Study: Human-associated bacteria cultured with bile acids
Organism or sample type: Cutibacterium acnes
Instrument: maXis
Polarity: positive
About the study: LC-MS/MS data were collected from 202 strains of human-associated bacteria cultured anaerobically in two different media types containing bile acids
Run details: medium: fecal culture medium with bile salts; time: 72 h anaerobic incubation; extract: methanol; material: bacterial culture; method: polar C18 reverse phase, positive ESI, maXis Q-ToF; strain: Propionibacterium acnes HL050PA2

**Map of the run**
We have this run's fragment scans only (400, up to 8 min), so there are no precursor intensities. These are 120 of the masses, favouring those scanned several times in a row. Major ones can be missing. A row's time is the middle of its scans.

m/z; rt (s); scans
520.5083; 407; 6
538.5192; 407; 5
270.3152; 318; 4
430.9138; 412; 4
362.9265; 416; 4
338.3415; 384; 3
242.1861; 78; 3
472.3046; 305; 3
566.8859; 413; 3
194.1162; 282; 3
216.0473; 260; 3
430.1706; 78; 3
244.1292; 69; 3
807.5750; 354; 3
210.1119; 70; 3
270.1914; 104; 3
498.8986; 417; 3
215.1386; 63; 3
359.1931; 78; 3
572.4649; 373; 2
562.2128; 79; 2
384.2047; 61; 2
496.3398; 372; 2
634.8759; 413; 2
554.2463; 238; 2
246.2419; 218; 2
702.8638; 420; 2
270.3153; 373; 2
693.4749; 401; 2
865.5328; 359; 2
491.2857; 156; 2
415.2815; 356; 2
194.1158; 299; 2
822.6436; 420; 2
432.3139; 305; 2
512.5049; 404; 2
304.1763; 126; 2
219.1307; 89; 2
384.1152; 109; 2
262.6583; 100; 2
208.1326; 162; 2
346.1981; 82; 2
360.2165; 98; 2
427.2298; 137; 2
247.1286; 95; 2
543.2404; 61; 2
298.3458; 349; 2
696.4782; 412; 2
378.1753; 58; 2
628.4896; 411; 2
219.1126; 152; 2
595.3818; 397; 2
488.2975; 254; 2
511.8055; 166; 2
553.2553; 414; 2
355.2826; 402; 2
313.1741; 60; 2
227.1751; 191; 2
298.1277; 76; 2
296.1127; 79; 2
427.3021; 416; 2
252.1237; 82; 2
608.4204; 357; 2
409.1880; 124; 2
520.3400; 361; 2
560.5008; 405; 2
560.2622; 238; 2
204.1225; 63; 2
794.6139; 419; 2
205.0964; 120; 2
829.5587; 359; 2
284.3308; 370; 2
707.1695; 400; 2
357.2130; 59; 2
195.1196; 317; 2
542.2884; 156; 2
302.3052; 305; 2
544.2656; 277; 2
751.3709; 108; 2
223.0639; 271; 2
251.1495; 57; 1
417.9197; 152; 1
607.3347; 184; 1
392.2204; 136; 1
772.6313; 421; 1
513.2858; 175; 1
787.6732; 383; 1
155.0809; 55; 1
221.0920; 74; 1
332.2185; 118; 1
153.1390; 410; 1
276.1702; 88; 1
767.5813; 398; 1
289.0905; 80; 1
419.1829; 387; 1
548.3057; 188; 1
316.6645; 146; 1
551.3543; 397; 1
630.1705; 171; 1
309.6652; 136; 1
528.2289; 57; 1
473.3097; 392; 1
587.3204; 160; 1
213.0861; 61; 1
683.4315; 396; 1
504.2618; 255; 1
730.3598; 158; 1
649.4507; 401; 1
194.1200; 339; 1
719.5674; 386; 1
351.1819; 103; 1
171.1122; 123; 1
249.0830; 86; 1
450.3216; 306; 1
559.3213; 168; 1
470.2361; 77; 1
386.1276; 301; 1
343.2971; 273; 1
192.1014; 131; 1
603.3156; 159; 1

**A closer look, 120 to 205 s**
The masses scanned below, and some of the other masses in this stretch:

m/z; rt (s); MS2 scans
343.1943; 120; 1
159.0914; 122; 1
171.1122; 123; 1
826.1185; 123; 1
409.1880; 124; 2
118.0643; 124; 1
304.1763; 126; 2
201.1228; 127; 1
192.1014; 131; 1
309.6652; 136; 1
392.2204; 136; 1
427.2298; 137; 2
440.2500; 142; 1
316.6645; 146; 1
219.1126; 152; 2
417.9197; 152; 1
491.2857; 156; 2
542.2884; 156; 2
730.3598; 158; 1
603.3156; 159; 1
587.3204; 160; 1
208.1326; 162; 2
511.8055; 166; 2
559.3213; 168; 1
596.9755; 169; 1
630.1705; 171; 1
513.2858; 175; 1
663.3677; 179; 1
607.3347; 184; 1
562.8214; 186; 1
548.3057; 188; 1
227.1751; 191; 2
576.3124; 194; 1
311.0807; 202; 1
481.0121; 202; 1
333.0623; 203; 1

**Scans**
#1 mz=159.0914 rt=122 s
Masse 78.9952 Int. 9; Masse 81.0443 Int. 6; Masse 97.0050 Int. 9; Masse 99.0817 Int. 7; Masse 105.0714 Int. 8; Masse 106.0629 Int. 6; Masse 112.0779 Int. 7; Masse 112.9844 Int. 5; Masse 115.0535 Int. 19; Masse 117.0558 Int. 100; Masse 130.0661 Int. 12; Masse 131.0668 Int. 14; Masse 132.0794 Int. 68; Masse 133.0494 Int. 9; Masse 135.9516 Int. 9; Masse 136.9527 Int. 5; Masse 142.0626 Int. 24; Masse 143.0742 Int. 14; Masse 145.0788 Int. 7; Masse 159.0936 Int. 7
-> C10H11N2+; most likely C10H10N2 as [M+H]+. No structure assigned. A better scan would help confirm this.
Annotated peaks:
m/z 81.0443 C4H5N2+
m/z 115.0535 C9H7+
m/z 117.0558 C8H7N+•
m/z 132.0794 C9H10N+
Chance of each structure for C10H10N2 [M+H]+:
1,2,3,4-tetrahydropyrrolo[2,3-b]indole, c1ccc2c3c([nH]c2c1)NCC3, p=26%
4-(1H-pyridin-4-ylidene)-1H-pyridine, C1=CC(=C2C=CNC=C2)C=CN1, p=6%
3-(aziridin-2-yl)-1H-indole, c1ccc2c(C3CN3)c[nH]c2c1, p=4%
1,2,3,4-tetrahydropyrrolo[3,4-b]indole, c1ccc2c3c([nH]c2c1)CNC3, p=4%
2-(1H-indol-3-yl)ethanimine, N=CCc1c[nH]c2ccccc12, p=3%
none of these, p=57%

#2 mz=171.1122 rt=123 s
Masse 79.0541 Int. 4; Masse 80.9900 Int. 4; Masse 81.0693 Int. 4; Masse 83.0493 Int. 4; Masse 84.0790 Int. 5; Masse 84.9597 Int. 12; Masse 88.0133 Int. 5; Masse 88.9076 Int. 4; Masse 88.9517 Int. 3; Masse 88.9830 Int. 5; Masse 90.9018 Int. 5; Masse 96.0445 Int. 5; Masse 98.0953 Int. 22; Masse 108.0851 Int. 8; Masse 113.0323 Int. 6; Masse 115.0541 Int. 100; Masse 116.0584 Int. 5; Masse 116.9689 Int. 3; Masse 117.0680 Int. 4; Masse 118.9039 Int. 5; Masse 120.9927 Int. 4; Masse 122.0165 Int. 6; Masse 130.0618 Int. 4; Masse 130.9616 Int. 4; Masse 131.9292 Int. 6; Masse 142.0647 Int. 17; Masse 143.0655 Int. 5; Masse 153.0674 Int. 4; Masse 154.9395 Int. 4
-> Best ion formula, uncertain: C8H15N2O2+. Some main peaks are unassigned, so the spectrum may be mixed.

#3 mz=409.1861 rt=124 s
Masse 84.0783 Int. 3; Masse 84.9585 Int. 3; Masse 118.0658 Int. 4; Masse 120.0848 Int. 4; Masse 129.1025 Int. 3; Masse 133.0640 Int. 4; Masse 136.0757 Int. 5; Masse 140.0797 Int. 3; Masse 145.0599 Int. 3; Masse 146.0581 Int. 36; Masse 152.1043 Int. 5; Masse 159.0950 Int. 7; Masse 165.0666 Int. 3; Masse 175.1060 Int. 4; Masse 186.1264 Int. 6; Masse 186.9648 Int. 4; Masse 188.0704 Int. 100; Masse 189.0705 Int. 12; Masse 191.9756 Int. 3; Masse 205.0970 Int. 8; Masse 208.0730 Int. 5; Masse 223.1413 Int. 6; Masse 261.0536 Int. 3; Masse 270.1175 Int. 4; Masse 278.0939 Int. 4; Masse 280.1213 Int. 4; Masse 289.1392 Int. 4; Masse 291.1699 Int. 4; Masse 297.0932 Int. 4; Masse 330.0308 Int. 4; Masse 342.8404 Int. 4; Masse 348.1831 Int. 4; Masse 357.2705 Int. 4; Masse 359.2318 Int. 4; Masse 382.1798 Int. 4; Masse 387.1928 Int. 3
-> C22H25N4O4+; most likely C22H24N4O4 as [M+H]+. No structure assigned.
Annotated peaks:
m/z 136.0757 C8H10NO+
m/z 146.0581 C7H6N4+•
m/z 186.1264 C13H16N+
m/z 188.0704 C11H10NO2+
m/z 205.0970 C11H13N2O2+

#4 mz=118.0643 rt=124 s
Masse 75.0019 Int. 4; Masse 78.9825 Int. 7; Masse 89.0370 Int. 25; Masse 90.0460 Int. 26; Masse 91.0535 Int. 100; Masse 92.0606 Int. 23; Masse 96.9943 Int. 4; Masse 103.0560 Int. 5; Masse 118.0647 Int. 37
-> Neutral losses: HCN to 91.0535. By mass alone: 91.0535 C7H7+. Commonly read as 91.0535 (benzyl or tropylium), though other structures fit.

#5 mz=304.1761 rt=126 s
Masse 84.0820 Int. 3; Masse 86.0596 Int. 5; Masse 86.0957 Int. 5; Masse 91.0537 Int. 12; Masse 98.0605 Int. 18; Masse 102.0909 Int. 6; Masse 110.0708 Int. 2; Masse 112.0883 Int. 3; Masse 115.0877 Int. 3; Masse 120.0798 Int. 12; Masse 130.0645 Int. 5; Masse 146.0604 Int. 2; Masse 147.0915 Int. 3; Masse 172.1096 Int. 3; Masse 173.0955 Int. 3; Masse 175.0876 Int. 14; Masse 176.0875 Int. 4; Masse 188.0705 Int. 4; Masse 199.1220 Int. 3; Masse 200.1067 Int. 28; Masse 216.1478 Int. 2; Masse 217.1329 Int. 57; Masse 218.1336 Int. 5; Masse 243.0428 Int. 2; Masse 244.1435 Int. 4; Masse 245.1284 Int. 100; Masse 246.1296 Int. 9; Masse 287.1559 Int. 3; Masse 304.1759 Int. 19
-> The ion is C15H22N5O2+. Class: Carboxylic acids and derivatives.
Annotated peaks:
m/z 86.0596 C4H8NO+
m/z 86.0957 C5H12N+
m/z 91.0537 C7H7+
m/z 98.0605 C5H8NO+
m/z 102.0909 C5H12NO+
m/z 120.0798 C8H10N+
m/z 130.0645 C9H8N+
m/z 200.1067 C13H14NO+
m/z 217.1329 C13H17N2O+
m/z 304.1759 C15H22N5O2+ precursor

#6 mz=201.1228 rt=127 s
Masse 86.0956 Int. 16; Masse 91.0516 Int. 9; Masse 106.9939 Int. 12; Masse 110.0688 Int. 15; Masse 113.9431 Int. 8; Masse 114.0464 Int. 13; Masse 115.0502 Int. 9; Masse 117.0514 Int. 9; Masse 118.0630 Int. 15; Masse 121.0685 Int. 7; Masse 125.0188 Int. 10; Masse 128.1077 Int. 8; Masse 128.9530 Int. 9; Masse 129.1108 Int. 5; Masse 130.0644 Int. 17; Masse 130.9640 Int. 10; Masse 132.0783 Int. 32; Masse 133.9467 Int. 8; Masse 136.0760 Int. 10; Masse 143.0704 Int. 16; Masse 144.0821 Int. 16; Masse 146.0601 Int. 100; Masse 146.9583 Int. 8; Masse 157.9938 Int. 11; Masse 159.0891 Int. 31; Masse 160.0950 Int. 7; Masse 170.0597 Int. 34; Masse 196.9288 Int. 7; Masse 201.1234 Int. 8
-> Best ion formula, uncertain: C9H17N2O3+. A better scan would help confirm this. Some main peaks are unassigned, so the spectrum may be mixed.

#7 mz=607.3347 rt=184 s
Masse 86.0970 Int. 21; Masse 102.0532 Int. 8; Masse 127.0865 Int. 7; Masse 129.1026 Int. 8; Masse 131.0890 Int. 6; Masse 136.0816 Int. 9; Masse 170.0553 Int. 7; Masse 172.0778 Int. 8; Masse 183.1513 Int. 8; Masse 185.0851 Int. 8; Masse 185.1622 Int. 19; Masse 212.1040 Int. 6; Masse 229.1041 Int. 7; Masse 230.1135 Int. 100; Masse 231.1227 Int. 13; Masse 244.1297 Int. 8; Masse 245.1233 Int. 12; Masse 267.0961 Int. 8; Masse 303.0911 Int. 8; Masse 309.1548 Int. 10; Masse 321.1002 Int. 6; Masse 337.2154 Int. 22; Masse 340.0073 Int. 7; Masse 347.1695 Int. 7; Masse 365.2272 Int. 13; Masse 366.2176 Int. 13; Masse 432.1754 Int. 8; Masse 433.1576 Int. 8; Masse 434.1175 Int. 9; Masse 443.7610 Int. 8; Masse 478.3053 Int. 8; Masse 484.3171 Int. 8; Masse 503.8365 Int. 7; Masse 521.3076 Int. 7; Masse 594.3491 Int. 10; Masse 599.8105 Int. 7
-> By mass alone: 170.0553 C6H8N3O3+, 127.0865 C6H11N2O+.

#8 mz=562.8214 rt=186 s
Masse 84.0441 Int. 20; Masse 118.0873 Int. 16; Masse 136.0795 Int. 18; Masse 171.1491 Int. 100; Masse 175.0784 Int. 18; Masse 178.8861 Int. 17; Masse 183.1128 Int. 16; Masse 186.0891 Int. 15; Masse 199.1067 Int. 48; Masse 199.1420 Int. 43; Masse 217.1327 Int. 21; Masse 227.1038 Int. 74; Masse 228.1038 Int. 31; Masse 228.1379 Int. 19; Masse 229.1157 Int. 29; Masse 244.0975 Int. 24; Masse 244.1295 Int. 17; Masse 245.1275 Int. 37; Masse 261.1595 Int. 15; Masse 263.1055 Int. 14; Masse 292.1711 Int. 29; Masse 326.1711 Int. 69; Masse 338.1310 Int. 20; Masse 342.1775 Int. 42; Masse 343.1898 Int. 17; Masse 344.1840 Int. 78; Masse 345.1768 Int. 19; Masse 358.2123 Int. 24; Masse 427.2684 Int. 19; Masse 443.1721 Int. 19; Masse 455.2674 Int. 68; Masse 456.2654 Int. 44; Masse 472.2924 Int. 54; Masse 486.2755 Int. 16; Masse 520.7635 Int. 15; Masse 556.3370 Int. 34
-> By mass alone: 171.1491 C9H19N2O+, 84.0441 C4H6NO+. Commonly read as 84.0441 (glutamate or glutamine fragment), though other structures fit.

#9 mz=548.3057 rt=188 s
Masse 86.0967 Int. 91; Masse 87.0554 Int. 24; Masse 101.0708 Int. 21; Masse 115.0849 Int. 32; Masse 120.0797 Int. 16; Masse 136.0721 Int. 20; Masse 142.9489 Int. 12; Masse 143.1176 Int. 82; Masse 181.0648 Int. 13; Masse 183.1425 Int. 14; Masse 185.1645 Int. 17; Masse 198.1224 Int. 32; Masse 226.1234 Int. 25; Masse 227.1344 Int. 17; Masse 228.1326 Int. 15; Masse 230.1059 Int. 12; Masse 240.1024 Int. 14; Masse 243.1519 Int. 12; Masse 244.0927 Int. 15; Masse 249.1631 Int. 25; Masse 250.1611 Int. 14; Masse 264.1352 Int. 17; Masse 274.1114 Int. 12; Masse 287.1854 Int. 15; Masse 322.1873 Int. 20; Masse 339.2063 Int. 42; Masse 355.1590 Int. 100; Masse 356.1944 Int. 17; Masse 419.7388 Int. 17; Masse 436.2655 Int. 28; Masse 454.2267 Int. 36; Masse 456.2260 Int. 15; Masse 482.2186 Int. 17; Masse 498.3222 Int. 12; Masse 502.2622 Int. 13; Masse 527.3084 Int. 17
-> Neutral losses: C2H6O to 502.2622. By mass alone: 143.1176 C7H15N2O+, 120.0797 C8H10N+, 101.0708 C4H9N2O+, 87.0554 C3H7N2O+, 86.0967 C5H12N+. Commonly read as 120.0797 (phenylalanine immonium), 86.0967 (leucine or isoleucine immonium), though other structures fit.

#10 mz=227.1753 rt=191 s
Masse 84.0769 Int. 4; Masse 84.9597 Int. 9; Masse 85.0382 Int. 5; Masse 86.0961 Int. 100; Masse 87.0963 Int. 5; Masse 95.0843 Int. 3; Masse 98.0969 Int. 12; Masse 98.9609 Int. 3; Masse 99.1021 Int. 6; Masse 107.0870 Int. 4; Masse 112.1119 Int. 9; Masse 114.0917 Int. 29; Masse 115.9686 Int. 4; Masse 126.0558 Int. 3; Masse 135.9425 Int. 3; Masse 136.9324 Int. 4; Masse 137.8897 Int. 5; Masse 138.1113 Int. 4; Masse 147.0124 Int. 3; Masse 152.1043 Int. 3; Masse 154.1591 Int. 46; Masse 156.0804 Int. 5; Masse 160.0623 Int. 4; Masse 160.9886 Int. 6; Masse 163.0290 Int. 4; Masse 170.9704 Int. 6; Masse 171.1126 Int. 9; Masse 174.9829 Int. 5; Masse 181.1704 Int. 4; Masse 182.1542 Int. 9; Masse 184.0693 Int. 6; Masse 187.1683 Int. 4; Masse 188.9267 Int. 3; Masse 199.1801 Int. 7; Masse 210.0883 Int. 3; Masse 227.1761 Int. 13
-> C12H23N2O2+; most likely C12H22N2O2 as [M+H]+. No structure assigned. Class: Carboxylic acids and derivatives.
Annotated peaks:
m/z 86.0961 C5H12N+
m/z 98.0969 C6H12N+
m/z 112.1119 C7H14N+
m/z 114.0917 C6H12NO+
m/z 154.1591 C10H20N+
m/z 171.1126 C8H15N2O2+
m/z 187.1683 C11H23O2+
m/z 199.1801 C11H23N2O+
m/z 227.1761 C12H23N2O2+ precursor
Chance of each structure:
Cyclo(L-leucyl-leucyl), CC(C)CC1NC(=O)C(CC(C)C)NC1=O as [M+H]+, p=15%
Leucylleucine, CC(C)CC(N)C(=O)NC(CC(C)C)C(=O)O as [M+H-H2O]+, p=14%
Cyclo-(Leu-Ile), CCC(C)C1N=C(O)C(CC(C)C)N=C1O as [M+H]+, p=6%
none of these, p=65%

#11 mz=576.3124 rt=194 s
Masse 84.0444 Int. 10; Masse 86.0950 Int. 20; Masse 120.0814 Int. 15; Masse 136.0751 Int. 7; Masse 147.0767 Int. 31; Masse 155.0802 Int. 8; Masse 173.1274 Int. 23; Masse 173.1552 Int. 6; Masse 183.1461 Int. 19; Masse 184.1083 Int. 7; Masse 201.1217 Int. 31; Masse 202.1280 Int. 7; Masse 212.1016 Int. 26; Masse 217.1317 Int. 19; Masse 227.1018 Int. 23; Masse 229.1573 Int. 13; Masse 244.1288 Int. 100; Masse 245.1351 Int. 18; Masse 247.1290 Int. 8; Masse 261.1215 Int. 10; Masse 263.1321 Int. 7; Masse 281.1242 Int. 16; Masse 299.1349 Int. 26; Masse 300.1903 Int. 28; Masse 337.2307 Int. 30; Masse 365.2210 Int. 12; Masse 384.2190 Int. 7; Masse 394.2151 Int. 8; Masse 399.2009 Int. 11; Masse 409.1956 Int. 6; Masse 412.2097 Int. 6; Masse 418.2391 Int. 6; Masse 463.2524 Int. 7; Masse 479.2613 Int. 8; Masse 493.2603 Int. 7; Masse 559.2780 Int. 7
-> By mass alone: 136.0751 C8H10NO+, 84.0444 C4H6NO+.

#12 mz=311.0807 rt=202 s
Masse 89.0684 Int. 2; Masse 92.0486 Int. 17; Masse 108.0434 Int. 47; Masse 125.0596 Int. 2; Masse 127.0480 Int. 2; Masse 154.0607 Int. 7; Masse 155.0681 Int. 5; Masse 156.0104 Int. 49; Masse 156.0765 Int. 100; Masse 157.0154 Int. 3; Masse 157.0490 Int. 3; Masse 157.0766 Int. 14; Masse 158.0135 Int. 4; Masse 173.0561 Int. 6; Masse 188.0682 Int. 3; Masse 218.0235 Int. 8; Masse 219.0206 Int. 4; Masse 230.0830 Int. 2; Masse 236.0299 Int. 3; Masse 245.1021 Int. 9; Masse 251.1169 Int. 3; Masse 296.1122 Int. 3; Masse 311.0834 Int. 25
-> Likely Sulfadimethoxine, COc1cc(NS(=O)(=O)c2ccc(N)cc2)nc(OC)n1 (C12H14N4O4S, [M+H]+). Class: Benzene and substituted derivatives.
Annotated peaks:
m/z 92.0486 C6H6N+
m/z 108.0434 C6H6NO+
m/z 154.0607 C6H8N3O2+
m/z 156.0104 C6H6NO2S+
m/z 156.0765 C6H10N3O2+
m/z 245.1021 C12H13N4O2+
Chance of each structure for C12H14N4O4S [M+H]+:
Sulfadimethoxine, COc1cc(NS(=O)(=O)c2ccc(N)cc2)nc(OC)n1, p=77%
sulphamoprine, COc1cc(OC)nc(NS(=O)(=O)c2ccc(N)cc2)n1, p=9%
Sulfadoxine, COc1ncnc(NS(=O)(=O)c2ccc(N)cc2)c1OC, p=5%
none of these, p=9%

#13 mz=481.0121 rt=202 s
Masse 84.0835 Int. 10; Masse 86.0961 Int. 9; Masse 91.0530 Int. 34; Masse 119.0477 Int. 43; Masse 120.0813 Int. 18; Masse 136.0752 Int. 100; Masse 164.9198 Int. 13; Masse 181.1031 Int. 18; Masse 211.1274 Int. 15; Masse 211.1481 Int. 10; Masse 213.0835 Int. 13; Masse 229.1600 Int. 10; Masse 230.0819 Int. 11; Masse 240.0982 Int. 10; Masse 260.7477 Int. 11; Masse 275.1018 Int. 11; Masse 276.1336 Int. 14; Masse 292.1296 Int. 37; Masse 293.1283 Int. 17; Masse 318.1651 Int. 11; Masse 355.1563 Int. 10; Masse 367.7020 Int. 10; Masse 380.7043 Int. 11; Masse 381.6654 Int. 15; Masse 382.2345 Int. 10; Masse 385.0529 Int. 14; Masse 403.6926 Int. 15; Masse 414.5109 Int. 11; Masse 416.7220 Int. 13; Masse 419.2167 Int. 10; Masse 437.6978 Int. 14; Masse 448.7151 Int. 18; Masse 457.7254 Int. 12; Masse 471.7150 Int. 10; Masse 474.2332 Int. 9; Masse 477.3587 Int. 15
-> By mass alone: 136.0752 C8H10NO+, 86.0961 C5H12N+. Commonly read as 136.0752 (tyrosine immonium), though other structures fit.

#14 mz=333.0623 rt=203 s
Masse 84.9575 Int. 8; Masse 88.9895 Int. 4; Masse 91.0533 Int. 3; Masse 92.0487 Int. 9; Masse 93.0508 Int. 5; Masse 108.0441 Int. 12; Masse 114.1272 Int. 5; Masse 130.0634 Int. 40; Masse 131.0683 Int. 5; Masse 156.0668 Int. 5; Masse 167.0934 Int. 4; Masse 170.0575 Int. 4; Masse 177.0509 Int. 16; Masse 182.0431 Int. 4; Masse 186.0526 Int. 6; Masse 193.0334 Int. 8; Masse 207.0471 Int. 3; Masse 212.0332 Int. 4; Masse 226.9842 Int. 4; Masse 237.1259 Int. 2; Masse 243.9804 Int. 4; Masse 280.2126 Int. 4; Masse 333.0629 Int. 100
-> Appears at about the same time as scan 12, and the two masses fit one molecule, C12H14N4O4S, as [M+H]+ there and [M+Na]+ here. So this ion is probably C12H14N4NaO4S+.

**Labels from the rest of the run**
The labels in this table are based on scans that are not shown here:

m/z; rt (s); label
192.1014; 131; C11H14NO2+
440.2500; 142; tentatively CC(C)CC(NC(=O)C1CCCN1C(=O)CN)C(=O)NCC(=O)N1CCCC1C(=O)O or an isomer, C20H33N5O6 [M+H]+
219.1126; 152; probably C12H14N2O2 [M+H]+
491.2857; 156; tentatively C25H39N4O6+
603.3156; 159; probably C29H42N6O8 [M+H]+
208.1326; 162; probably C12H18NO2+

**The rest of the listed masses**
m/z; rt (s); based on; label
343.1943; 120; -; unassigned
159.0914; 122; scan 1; probably C10H10N2 [M+H]+
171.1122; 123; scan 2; tentatively C8H15N2O2+ (the spectrum may be mixed)
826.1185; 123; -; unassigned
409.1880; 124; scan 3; probably C22H24N4O4 [M+H]+
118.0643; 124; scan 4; unassigned
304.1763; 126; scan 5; C15H22N5O2+
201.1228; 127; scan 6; tentatively C9H17N2O3+ (the spectrum may be mixed)
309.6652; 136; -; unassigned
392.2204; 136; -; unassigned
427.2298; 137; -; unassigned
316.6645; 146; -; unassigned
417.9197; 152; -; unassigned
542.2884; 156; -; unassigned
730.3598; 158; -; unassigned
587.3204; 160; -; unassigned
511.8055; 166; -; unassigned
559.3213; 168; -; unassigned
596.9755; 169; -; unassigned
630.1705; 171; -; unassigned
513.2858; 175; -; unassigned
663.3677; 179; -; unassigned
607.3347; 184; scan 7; unassigned
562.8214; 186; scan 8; unassigned
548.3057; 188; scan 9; unassigned
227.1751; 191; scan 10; probably C12H22N2O2 [M+H]+
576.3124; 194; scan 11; unassigned
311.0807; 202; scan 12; likely Sulfadimethoxine, C12H14N4O4S [M+H]+, often an added standard
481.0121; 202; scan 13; unassigned
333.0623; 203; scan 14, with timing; probably [M+Na]+ of the molecule that gives 311.0807 (likely Sulfadimethoxine), often an added standard

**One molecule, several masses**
- At 202 s, 2 masses probably come from one molecule, likely Sulfadimethoxine (C12H14N4O4S), often an added standard: 311.0807 [M+H]+ and 333.0623 [M+Na]+.